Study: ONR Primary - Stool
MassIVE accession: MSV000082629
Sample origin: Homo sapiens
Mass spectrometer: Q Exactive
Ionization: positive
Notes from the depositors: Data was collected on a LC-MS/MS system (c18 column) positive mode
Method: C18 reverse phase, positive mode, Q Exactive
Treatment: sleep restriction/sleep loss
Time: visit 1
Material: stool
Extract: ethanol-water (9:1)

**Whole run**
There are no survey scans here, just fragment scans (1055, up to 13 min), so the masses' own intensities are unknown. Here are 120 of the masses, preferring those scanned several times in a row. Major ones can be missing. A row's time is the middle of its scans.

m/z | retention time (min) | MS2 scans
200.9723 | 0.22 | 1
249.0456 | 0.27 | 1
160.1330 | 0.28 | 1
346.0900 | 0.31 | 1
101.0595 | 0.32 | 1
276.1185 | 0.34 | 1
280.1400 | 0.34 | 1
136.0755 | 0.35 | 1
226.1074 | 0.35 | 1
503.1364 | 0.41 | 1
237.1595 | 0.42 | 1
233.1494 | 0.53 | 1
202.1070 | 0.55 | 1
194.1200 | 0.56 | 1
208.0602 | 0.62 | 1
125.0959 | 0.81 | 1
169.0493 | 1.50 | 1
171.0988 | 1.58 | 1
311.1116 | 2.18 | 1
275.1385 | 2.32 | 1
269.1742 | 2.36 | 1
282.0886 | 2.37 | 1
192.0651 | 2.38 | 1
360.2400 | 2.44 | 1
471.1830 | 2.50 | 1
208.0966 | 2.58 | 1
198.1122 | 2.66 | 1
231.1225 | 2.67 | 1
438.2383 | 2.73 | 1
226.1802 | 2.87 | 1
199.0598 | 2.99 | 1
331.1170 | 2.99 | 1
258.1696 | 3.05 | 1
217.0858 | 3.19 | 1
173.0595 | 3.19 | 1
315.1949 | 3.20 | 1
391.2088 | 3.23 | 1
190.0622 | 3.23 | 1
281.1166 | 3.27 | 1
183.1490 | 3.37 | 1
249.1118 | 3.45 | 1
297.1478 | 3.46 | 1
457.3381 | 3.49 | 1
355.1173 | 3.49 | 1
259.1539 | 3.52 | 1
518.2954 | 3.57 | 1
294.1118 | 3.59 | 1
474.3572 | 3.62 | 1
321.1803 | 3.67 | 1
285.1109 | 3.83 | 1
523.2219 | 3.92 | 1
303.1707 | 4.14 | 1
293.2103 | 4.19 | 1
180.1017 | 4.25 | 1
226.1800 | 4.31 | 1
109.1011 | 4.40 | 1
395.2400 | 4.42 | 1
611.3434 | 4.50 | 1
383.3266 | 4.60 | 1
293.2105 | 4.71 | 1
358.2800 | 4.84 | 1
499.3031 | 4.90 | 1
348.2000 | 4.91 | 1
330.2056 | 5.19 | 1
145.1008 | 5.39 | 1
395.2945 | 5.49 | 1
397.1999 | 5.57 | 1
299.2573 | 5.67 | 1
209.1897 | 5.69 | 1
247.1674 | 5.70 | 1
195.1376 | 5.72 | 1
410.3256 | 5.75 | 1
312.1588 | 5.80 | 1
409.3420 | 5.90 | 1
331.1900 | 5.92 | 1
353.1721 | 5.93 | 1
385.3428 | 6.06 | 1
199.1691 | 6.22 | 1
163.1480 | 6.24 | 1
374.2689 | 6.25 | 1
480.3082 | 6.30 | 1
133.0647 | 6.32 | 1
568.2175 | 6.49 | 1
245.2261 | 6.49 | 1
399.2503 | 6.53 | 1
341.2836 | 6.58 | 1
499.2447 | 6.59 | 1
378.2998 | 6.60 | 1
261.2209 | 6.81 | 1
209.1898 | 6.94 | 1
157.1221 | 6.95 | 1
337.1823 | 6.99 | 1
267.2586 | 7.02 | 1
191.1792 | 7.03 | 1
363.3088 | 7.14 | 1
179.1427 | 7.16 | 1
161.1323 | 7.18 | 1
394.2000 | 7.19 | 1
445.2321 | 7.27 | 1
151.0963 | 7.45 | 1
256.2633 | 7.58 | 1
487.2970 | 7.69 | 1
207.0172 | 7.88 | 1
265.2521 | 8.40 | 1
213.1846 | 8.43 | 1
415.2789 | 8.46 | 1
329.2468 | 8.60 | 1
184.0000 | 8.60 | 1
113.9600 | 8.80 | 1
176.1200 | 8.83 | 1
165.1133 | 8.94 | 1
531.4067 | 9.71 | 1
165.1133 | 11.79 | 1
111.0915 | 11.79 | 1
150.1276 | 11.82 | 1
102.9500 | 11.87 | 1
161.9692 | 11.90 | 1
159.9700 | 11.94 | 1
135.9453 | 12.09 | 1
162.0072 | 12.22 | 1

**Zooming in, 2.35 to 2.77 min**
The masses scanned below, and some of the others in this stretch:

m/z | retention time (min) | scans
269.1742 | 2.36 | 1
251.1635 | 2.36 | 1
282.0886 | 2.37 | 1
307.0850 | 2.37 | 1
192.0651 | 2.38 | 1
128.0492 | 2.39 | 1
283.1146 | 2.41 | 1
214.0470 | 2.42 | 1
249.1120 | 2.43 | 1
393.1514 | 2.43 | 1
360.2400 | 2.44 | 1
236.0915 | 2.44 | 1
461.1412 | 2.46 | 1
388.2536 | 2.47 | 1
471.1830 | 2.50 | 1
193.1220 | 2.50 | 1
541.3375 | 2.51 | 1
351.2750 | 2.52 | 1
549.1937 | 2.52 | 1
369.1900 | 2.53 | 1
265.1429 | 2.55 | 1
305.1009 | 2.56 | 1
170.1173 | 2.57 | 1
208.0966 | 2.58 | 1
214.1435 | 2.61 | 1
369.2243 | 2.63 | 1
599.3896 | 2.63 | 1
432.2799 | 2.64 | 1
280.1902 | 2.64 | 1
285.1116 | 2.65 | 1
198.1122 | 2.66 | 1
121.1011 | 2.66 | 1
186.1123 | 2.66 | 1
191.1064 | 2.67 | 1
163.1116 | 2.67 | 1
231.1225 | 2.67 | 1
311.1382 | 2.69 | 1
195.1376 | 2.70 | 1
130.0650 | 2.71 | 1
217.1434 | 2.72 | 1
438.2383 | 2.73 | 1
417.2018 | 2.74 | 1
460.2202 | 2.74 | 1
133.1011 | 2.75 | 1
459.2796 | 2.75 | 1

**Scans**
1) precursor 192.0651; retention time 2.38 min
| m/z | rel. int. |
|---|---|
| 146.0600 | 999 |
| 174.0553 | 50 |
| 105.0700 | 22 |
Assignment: Likely (2-oxo-2,3-dihydro-1H-indol-3-yl)acetic acid, O=C(O)CC1C(O)=Nc2ccccc21 (C10H9NO3, [M+H]+). Likely class: Indoles and derivatives.
Peak assignments: 146.0600 C9H8NO+; 174.0553 C10H8NO2+
Ranked candidates for C10H9NO3 [M+H]+: (2-oxo-2,3-dihydro-1H-indol-3-yl)acetic acid, O=C(O)CC1C(O)=Nc2ccccc21 (0.76); 4-hydroxy-1,2-dihydroquinoline-2-carboxylic acid, O=C(O)C1C=C(O)c2ccccc2N1 (0.03); something else (0.21)

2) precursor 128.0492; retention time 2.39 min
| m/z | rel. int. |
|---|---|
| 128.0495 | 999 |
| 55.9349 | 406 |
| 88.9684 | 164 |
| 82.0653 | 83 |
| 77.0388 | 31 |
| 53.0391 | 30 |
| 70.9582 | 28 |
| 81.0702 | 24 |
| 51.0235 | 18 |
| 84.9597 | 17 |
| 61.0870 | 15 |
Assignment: Ion formula probably C9H6N+. This ion alone may not settle the call.

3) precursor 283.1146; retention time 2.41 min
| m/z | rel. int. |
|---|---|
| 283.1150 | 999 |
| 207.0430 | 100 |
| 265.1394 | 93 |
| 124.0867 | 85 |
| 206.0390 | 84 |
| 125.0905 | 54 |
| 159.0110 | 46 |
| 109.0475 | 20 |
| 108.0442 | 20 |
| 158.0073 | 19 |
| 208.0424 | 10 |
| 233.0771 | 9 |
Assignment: Ion formula probably C12H20NaO6+. This scan alone may not settle the call.

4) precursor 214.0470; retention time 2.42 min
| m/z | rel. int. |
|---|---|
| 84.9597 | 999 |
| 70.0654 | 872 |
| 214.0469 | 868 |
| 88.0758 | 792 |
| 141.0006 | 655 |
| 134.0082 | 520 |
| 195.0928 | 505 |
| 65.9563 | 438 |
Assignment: Elutes with scan 1, and the two masses fit one molecule, C10H9NO3, as [M+H]+ there and [M+Na]+ here. That would make the ion C10H9NNaO3+.

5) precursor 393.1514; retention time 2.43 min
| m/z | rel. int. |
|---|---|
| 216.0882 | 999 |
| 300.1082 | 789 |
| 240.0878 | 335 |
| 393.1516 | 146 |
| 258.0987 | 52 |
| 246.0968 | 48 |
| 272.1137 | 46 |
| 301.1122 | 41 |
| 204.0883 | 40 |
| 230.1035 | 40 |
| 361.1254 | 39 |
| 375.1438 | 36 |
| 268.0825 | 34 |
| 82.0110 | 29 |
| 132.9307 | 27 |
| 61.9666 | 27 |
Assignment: [M+H]+ of C16H20N6O6; best candidate, uncertain: COC(=O)NC(C(=O)OC)C(O)Cc1c(C)nc2n(C)c3nc[nH]c3c(=O)n12. Likely class: Carboxylic acids and derivatives.
Peak assignments: 204.0883 C9H10N5O+; 216.0882 C10H10N5O+; 230.1035 C11H12N5O+; 240.0878 C12H10N5O+; 246.0968 C10H16NO6+; 258.0987 C12H12N5O2+; 300.1082 C14H14N5O3+; 393.1516 C16H21N6O6+ precursor
Ranked candidates for C16H20N6O6 [M+H]+: COC(=O)NC(C(=O)OC)C(O)Cc1c(C)nc2n(C)c3nc[nH]c3c(=O)n12 (0.67); COC(=O)NC(CC(O)c1c(C)nc2n(C)c3nc[nH]c3c(=O)n12)C(=O)OC (in silico) (0.03); something else (0.30)

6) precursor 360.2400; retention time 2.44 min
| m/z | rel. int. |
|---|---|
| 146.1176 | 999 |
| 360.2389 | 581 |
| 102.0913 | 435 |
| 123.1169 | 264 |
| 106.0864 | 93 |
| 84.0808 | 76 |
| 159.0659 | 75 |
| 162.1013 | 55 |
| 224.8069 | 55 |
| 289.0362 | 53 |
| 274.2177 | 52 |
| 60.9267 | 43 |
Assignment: Low-mass fragments fit 146.1176 C7H16NO2+, 123.1169 C9H15+, 106.0864 C4H12NO2+, 102.0913 C5H12NO+, 84.0808 C5H10N+.

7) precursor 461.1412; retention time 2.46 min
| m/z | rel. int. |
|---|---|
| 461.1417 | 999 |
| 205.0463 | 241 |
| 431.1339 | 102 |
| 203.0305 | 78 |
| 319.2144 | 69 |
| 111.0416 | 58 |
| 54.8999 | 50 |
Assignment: Likely formula C21H26O10 ([M+Na]+, ion C21H26NaO10+).
Peak assignments: 111.0416 C4H8NaO2+; 205.0463 C9H10NaO4+; 461.1417 C21H26NaO10+ precursor

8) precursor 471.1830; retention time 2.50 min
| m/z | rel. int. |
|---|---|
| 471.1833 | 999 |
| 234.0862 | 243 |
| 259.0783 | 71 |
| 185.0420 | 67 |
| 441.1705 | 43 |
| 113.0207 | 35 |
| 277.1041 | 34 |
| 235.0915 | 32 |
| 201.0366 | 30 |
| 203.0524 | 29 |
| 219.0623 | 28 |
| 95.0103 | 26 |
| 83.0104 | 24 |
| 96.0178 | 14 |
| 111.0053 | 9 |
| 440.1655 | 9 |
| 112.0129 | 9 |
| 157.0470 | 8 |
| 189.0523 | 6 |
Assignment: Likely formula C20H32O11 ([M+Na]+, ion C20H32NaO11+). Likely class: Benzene and substituted derivatives.
Peak assignments: 83.0104 C2H4NaO2+; 95.0103 C3H4NaO2+; 113.0207 C3H6NaO3+; 185.0420 C6H10NaO5+; 201.0366 C6H10NaO6+; 203.0524 C6H12NaO6+; 219.0623 C10H12NaO4+; 234.0862 C11H15NaO4+•; 259.0783 C9H16NaO7+; 277.1041 C13H18NaO5+; 471.1833 C20H32NaO11+ precursor
Ranked candidates for C20H32O11 [M+Na]+: COc1cc(CCCO)cc(OC)c1OC(CO)COC1OC(CO)C(O)C(O)C1O (in silico) (0.19); COc1cc(OC(CO)COC2OC(CO)C(O)C(O)C2O)c(OC)cc1CCCO (0.13); something else (0.68)

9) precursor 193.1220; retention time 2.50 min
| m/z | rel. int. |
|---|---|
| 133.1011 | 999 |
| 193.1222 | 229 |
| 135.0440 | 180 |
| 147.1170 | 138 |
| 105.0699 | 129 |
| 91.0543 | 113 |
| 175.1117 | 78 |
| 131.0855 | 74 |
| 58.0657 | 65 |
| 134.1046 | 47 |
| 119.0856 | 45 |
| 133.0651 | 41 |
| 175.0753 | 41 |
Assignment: Composition C12H17O2+; not identified further.
Peak assignments: 91.0543 C7H7+; 105.0699 C8H9+; 119.0856 C9H11+; 131.0855 C10H11+; 133.0651 C9H9O+; 133.1011 C10H13+; 135.0440 C8H7O2+; 147.1170 C11H15+; 175.1117 C12H15O+; 193.1222 C12H17O2+ precursor

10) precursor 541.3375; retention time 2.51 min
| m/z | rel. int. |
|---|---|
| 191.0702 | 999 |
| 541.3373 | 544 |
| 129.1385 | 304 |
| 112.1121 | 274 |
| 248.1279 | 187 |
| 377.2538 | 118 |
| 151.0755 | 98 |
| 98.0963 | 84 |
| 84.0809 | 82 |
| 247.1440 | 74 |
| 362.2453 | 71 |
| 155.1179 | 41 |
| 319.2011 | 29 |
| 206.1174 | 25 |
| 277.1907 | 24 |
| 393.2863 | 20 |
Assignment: Likely formula C30H44N4O5 ([M+H]+, ion C30H45N4O5+).
Peak assignments: 84.0809 C5H10N+; 98.0963 C6H12N+; 112.1121 C7H14N+; 129.1385 C7H17N2+; 151.0755 C9H11O2+; 155.1179 C8H15N2O+; 191.0702 C11H11O3+; 247.1440 C14H19N2O2+; 248.1279 C14H18NO3+; 377.2538 C20H33N4O3+; 541.3373 C30H45N4O5+ precursor

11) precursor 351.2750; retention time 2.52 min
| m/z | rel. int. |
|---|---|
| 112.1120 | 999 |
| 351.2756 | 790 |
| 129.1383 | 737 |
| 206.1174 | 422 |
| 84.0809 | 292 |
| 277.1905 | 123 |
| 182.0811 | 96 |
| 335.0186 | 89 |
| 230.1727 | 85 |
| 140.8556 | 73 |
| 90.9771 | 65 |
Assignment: Likely formula C19H34N4O2 ([M+H]+, ion C19H35N4O2+). Likely class: Phenols.
Peak assignments: 84.0809 C5H10N+; 112.1120 C7H14N+; 129.1383 C7H17N2+; 206.1174 C12H16NO2+; 277.1905 C16H25N2O2+; 351.2756 C19H35N4O2+ precursor
Ranked candidates for C19H34N4O2 [M+H]+: NCCCNCCCCNCCCNC(=O)CCc1ccc(O)cc1 (0.45); NCCCNCCCCNCCCNC(=O)CCc1ccccc1O (0.06); NCCCNCCCCNCCCNC(=O)CCc1cccc(O)c1 (0.05); something else (0.44)

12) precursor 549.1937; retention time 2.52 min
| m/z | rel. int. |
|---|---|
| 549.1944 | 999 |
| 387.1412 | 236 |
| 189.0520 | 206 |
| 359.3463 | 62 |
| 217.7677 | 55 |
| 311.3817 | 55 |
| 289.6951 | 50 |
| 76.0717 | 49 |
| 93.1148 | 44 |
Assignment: Ion formula probably C25H34NaO12+.
Peak assignments: 189.0520 C9H10NaO3+; 387.1412 C19H24NaO7+; 549.1944 C25H34NaO12+ precursor

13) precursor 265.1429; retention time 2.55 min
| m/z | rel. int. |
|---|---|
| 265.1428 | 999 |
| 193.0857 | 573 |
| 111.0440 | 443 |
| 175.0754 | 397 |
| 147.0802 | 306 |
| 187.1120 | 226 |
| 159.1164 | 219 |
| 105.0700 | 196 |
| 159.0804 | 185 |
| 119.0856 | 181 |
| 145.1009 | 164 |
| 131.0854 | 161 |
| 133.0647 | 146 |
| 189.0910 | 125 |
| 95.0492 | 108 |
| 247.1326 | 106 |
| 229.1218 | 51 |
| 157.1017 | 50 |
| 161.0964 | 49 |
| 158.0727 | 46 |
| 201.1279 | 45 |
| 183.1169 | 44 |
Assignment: Composition C15H21O4+; not identified further.
Peak assignments: 95.0492 C6H7O+; 105.0700 C8H9+; 111.0440 C6H7O2+; 119.0856 C9H11+; 131.0854 C10H11+; 133.0647 C9H9O+; 145.1009 C11H13+; 147.0802 C10H11O+; 157.1017 C12H13+; 159.0804 C11H11O+; 159.1164 C12H15+; 161.0964 C11H13O+; 175.0754 C11H11O2+; 183.1169 C14H15+; 187.1120 C13H15O+; 189.0910 C12H13O2+; 193.0857 C11H13O3+; 201.1279 C14H17O+; 229.1218 C15H17O2+; 247.1326 C15H19O3+; 265.1428 C15H21O4+ precursor

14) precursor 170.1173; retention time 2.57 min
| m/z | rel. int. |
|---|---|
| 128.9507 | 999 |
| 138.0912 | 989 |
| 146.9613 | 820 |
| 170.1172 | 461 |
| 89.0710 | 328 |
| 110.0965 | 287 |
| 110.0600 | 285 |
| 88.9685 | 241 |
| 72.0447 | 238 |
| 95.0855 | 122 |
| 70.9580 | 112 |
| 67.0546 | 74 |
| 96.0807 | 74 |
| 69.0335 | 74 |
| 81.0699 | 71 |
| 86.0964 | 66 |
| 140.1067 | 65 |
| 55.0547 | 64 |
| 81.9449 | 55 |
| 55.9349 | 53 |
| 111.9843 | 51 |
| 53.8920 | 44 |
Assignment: Likely formula C9H15NO2 ([M+H]+, ion C9H16NO2+).

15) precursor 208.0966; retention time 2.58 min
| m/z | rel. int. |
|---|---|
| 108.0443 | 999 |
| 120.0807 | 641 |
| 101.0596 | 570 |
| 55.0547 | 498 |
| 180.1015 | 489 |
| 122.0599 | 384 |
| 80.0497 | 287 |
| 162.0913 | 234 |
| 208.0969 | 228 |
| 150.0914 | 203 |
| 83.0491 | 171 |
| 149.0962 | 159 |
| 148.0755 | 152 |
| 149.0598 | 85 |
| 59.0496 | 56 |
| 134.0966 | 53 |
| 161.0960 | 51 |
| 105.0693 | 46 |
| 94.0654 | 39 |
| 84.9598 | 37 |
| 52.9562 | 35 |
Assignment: Composition C11H14NO3+; not identified further.
Peak assignments: 55.0547 C4H7+; 59.0496 C3H7O+; 80.0497 C5H6N+; 83.0491 C5H7O+; 101.0596 C5H9O2+; 105.0693 C8H9+; 108.0443 C6H6NO+; 120.0807 C8H10N+; 122.0599 C7H8NO+; 134.0966 C9H12N+; 148.0755 C9H10NO+; 149.0598 C9H9O2+; 149.0962 C10H13O+; 150.0914 C9H12NO+; 162.0913 C10H12NO+; 180.1015 C10H14NO2+; 208.0969 C11H14NO3+ precursor
Ranked candidates: 5-[2-formyl-5-(hydroxymethyl)pyrrol-1-yl]pentanoic acid, O=Cc1ccc(CO)n1CCCCC(=O)O as [M+H-H2O]+ (in silico) (0.06); CC(C)C1C(=O)OCc2ccc(C=O)n21 as [M+H]+ (0.06); CC(CC(=O)O)Cn1c(C=O)ccc1CO as [M+H-H2O]+ (in silico) (0.03); something else (0.85)

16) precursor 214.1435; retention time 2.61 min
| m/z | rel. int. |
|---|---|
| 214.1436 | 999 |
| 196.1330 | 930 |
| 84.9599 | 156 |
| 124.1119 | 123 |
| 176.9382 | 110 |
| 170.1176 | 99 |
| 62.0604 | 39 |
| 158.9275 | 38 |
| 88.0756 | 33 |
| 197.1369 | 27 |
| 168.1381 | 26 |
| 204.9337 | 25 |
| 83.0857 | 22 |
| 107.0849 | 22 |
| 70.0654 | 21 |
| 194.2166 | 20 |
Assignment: Composition C11H20NO3+; not identified further.
Peak assignments: 62.0604 C2H8NO+; 124.1119 C8H14N+; 170.1176 C9H16NO2+; 196.1330 C11H18NO2+; 214.1436 C11H20NO3+ precursor

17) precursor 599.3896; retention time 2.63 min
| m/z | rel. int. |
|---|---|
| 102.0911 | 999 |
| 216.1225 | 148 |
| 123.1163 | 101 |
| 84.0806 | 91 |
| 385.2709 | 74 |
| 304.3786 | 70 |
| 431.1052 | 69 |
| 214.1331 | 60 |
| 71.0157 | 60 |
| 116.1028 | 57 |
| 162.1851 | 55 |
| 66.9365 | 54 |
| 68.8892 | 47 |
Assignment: Low-mass fragments fit 123.1163 C9H15+, 102.0911 C5H12NO+, 84.0806 C5H10N+. Tentative formulas, best first: C31H55N2O9+, score 0.18.

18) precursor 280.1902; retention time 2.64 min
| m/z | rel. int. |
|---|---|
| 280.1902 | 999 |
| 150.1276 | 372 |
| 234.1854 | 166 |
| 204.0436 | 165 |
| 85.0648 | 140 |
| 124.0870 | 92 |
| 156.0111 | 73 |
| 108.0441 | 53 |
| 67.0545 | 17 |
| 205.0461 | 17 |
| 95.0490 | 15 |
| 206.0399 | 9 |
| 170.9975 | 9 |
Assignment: Composition C16H26NO3+; not identified further.
Peak assignments: 67.0545 C5H7+; 85.0648 C5H9O+; 108.0441 C6H6NO+; 150.1276 C10H16N+; 234.1854 C15H24NO+; 280.1902 C16H26NO3+ precursor

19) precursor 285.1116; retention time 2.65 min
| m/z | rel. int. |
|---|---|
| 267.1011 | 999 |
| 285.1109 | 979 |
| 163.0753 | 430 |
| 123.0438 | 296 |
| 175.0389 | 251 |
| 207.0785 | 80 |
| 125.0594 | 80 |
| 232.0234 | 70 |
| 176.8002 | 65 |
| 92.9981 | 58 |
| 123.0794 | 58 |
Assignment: Formula C17H16O4 ([M+H]+), rings plus double bonds: 10. No structure assigned.
Peak assignments: 123.0438 C7H7O2+; 125.0594 C7H9O2+; 163.0753 C10H11O2+; 175.0389 C10H7O3+; 267.1011 C17H15O3+; 285.1109 C17H17O4+ precursor

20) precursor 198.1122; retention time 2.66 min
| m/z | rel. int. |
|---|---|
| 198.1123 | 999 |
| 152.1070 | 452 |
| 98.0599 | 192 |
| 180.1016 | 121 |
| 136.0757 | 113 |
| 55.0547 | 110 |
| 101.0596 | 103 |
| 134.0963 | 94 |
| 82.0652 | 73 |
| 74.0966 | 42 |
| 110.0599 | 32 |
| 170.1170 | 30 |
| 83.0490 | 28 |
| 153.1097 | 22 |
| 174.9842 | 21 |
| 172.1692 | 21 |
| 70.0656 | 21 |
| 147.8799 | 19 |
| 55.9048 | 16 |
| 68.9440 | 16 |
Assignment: Composition C10H16NO3+; not identified further.
Peak assignments: 55.0547 C4H7+; 70.0656 C4H8N+; 74.0966 C4H12N+; 82.0652 C5H8N+; 83.0490 C5H7O+; 98.0599 C5H8NO+; 101.0596 C5H9O2+; 110.0599 C6H8NO+; 134.0963 C9H12N+; 136.0757 C8H10NO+; 152.1070 C9H14NO+; 170.1170 C9H16NO2+; 180.1016 C10H14NO2+; 198.1123 C10H16NO3+ precursor

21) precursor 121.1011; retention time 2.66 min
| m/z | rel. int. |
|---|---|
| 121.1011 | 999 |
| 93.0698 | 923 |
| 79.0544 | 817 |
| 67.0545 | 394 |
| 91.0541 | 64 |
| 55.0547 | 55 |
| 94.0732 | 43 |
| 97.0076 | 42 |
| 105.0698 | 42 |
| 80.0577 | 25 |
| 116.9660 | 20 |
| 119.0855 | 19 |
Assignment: Composition C9H13+; not identified further.
Peak assignments: 55.0547 C4H7+; 67.0545 C5H7+; 79.0544 C6H7+; 91.0541 C7H7+; 93.0698 C7H9+; 105.0698 C8H9+; 121.1011 C9H13+ precursor

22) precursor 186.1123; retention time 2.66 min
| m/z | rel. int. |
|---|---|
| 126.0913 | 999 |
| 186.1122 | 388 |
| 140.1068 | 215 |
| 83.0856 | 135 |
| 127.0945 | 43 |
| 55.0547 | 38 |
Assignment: Likely formula C9H15NO3 ([M+H]+, ion C9H16NO3+).
Peak assignments: 83.0856 C6H11+; 126.0913 C7H12NO+; 140.1068 C8H14NO+; 186.1122 C9H16NO3+ precursor

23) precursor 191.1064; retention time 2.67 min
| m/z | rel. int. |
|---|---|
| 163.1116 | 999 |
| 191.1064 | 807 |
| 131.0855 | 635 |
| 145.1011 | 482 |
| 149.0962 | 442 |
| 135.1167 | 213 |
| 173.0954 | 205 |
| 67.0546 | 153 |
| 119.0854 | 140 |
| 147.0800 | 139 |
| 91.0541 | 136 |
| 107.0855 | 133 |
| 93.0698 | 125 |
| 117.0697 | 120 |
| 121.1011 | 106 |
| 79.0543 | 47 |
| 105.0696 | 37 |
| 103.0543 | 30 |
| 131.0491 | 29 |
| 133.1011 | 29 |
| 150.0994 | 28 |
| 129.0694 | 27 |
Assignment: Composition C12H15O2+; not identified further.
Peak assignments: 67.0546 C5H7+; 79.0543 C6H7+; 91.0541 C7H7+; 93.0698 C7H9+; 107.0855 C8H11+; 117.0697 C9H9+; 119.0854 C9H11+; 121.1011 C9H13+; 131.0855 C10H11+; 135.1167 C10H15+; 145.1011 C11H13+; 147.0800 C10H11O+; 149.0962 C10H13O+; 163.1116 C11H15O+; 173.0954 C12H13O+; 191.1064 C12H15O2+ precursor

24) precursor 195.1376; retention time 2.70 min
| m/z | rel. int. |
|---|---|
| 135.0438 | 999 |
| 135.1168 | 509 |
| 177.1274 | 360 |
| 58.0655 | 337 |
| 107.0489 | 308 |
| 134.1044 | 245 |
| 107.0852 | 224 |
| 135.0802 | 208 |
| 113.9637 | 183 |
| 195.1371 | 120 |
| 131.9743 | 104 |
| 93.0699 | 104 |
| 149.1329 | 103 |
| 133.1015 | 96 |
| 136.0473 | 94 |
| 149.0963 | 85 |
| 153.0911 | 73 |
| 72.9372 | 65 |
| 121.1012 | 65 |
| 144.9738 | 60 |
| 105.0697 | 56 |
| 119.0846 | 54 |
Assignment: Likely formula C12H18O2 ([M+H]+, ion C12H19O2+).

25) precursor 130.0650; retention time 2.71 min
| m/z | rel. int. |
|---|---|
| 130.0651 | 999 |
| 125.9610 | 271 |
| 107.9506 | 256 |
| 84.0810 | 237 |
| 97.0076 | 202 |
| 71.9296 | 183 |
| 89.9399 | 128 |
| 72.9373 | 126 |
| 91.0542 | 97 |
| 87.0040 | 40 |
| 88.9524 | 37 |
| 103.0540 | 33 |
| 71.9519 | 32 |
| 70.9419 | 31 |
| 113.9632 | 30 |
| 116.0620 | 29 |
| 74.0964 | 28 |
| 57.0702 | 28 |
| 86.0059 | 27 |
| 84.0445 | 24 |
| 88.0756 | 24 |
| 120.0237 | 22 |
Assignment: Composition C9H8N+; not identified further. This ion alone may not settle the call. Some main peaks are unassigned, so the spectrum may be mixed.

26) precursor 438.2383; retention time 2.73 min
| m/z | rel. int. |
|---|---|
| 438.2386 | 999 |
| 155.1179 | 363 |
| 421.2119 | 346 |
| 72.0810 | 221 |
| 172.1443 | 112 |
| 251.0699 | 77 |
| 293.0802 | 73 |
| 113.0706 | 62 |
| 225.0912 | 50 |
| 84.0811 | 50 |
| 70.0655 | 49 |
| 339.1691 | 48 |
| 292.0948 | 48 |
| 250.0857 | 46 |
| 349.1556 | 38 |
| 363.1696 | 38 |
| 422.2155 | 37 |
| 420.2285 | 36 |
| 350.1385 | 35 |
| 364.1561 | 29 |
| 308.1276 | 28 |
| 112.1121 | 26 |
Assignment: C25H31N3O4, seen as [M+H]+. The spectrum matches Lunarine, O=C1CCC23C=CC(O)=NCCCCNCCCN=C(O)C=Cc4ccc(c2c4)OC3C1 (MSI level 2). Class: Coumarans.
Peak assignments: 70.0655 C4H8N+; 72.0810 C4H10N+; 84.0811 C5H10N+; 112.1121 C7H14N+; 113.0706 C5H9N2O+; 155.1179 C8H15N2O+; 172.1443 C8H18N3O+; 225.0912 C15H13O2+; 251.0699 C16H11O3+; 293.0802 C18H13O4+; 339.1691 C20H23N2O3+; 349.1556 C21H21N2O3+; 350.1385 C21H20NO4+; 363.1696 C22H23N2O3+; 420.2285 C25H30N3O3+; 421.2119 C25H29N2O4+; 438.2386 C25H32N3O4+ precursor

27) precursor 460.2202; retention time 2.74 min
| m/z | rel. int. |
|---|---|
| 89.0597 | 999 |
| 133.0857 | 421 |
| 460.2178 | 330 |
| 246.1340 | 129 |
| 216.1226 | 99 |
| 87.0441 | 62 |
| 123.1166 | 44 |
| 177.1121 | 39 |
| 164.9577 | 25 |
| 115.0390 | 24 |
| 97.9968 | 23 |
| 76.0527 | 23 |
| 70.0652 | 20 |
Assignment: Elutes with scan 26, and the two masses fit one molecule, C25H31N3O4, as [M+H]+ there and [M+Na]+ here. Tentatively Lunarine, O=C1CCC23C=CC(=O)NCCCCNCCCNC(=O)C=Cc4ccc(c2c4)OC3C1 or a related isomer (C25H31N3O4, [M+Na]+). This ion alone may not settle the call.
Peak assignments: 87.0441 C4H7O2+; 123.1166 C9H15+; 216.1226 C10H18NO4+; 246.1340 C12H19N2NaO2+•; 460.2178 C25H31N3NaO4+ precursor

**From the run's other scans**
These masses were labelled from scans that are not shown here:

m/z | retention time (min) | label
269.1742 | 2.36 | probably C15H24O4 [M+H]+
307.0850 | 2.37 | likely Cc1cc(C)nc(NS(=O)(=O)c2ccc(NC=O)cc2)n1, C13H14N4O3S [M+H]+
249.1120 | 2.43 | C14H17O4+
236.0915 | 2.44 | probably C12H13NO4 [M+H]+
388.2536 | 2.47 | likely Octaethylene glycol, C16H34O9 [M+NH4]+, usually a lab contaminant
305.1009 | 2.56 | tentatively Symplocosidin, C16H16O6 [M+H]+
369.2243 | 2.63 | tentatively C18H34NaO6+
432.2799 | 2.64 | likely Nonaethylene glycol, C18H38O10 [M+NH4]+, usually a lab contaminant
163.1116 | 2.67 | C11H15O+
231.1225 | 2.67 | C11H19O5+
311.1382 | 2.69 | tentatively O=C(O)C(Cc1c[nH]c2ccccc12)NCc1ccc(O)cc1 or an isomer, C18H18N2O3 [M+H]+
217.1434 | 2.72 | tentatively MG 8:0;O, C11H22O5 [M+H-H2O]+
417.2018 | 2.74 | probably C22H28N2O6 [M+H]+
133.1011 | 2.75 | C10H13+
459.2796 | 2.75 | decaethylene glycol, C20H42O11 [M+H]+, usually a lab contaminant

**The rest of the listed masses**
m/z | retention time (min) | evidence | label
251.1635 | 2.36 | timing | probably [M+H-H2O]+ of the molecule that gives 269.1742 (C15H24O4)
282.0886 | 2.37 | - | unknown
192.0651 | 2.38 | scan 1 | likely (2-oxo-2,3-dihydro-1H-indol-3-yl)acetic acid, C10H9NO3 [M+H]+
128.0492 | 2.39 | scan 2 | tentatively C9H6N+
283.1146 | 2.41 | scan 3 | tentatively C12H20NaO6+
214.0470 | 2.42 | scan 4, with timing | probably [M+Na]+ of the molecule that gives 192.0651 (likely (2-oxo-2,3-dihydro-1H-indol-3-yl)acetic acid)
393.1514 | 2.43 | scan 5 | tentatively COC(=O)NC(C(=O)OC)C(O)Cc1c(C)nc2n(C)c3nc[nH]c3c(=O)n12, C16H20N6O6 [M+H]+
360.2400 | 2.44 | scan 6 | unknown
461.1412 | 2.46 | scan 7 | probably C21H26O10 [M+Na]+
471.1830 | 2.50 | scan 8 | probably C20H32O11 [M+Na]+
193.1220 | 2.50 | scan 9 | C12H17O2+
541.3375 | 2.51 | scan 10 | probably C30H44N4O5 [M+H]+
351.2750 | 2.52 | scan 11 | probably C19H34N4O2 [M+H]+
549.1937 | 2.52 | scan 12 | tentatively C25H34NaO12+
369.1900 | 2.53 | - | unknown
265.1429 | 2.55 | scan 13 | C15H21O4+
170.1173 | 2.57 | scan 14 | probably C9H15NO2 [M+H]+
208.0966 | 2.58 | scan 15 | C11H14NO3+
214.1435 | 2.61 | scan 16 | C11H20NO3+
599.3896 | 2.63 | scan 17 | unknown
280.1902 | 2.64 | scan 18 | C16H26NO3+
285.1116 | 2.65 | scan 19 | probably C17H16O4 [M+H]+
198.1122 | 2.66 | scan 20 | C10H16NO3+
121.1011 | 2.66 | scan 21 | C9H13+
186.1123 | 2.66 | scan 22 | probably C9H15NO3 [M+H]+
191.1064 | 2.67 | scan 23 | C12H15O2+
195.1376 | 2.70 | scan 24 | probably C12H18O2 [M+H]+
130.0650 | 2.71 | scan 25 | probably C9H8N+ (the spectrum may be mixed)
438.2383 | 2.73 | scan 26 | putatively Lunarine, C25H31N3O4 [M+H]+
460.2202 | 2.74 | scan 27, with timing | probably [M+Na]+ of the molecule that gives 438.2383 (putatively Lunarine)

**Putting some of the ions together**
- At 2.36 min, 2 masses probably come from one molecule, C15H24O4: 269.1742 [M+H]+ and 251.1635 [M+H-H2O]+.
- At 2.38 min, 2 masses probably come from one molecule, likely (2-oxo-2,3-dihydro-1H-indol-3-yl)acetic acid (C10H9NO3): 192.0651 [M+H]+ and 214.0470 [M+Na]+.
- At 2.73 min, 2 masses probably come from one molecule, putatively Lunarine (C25H31N3O4): 438.2383 [M+H]+ and 460.2202 [M+Na]+.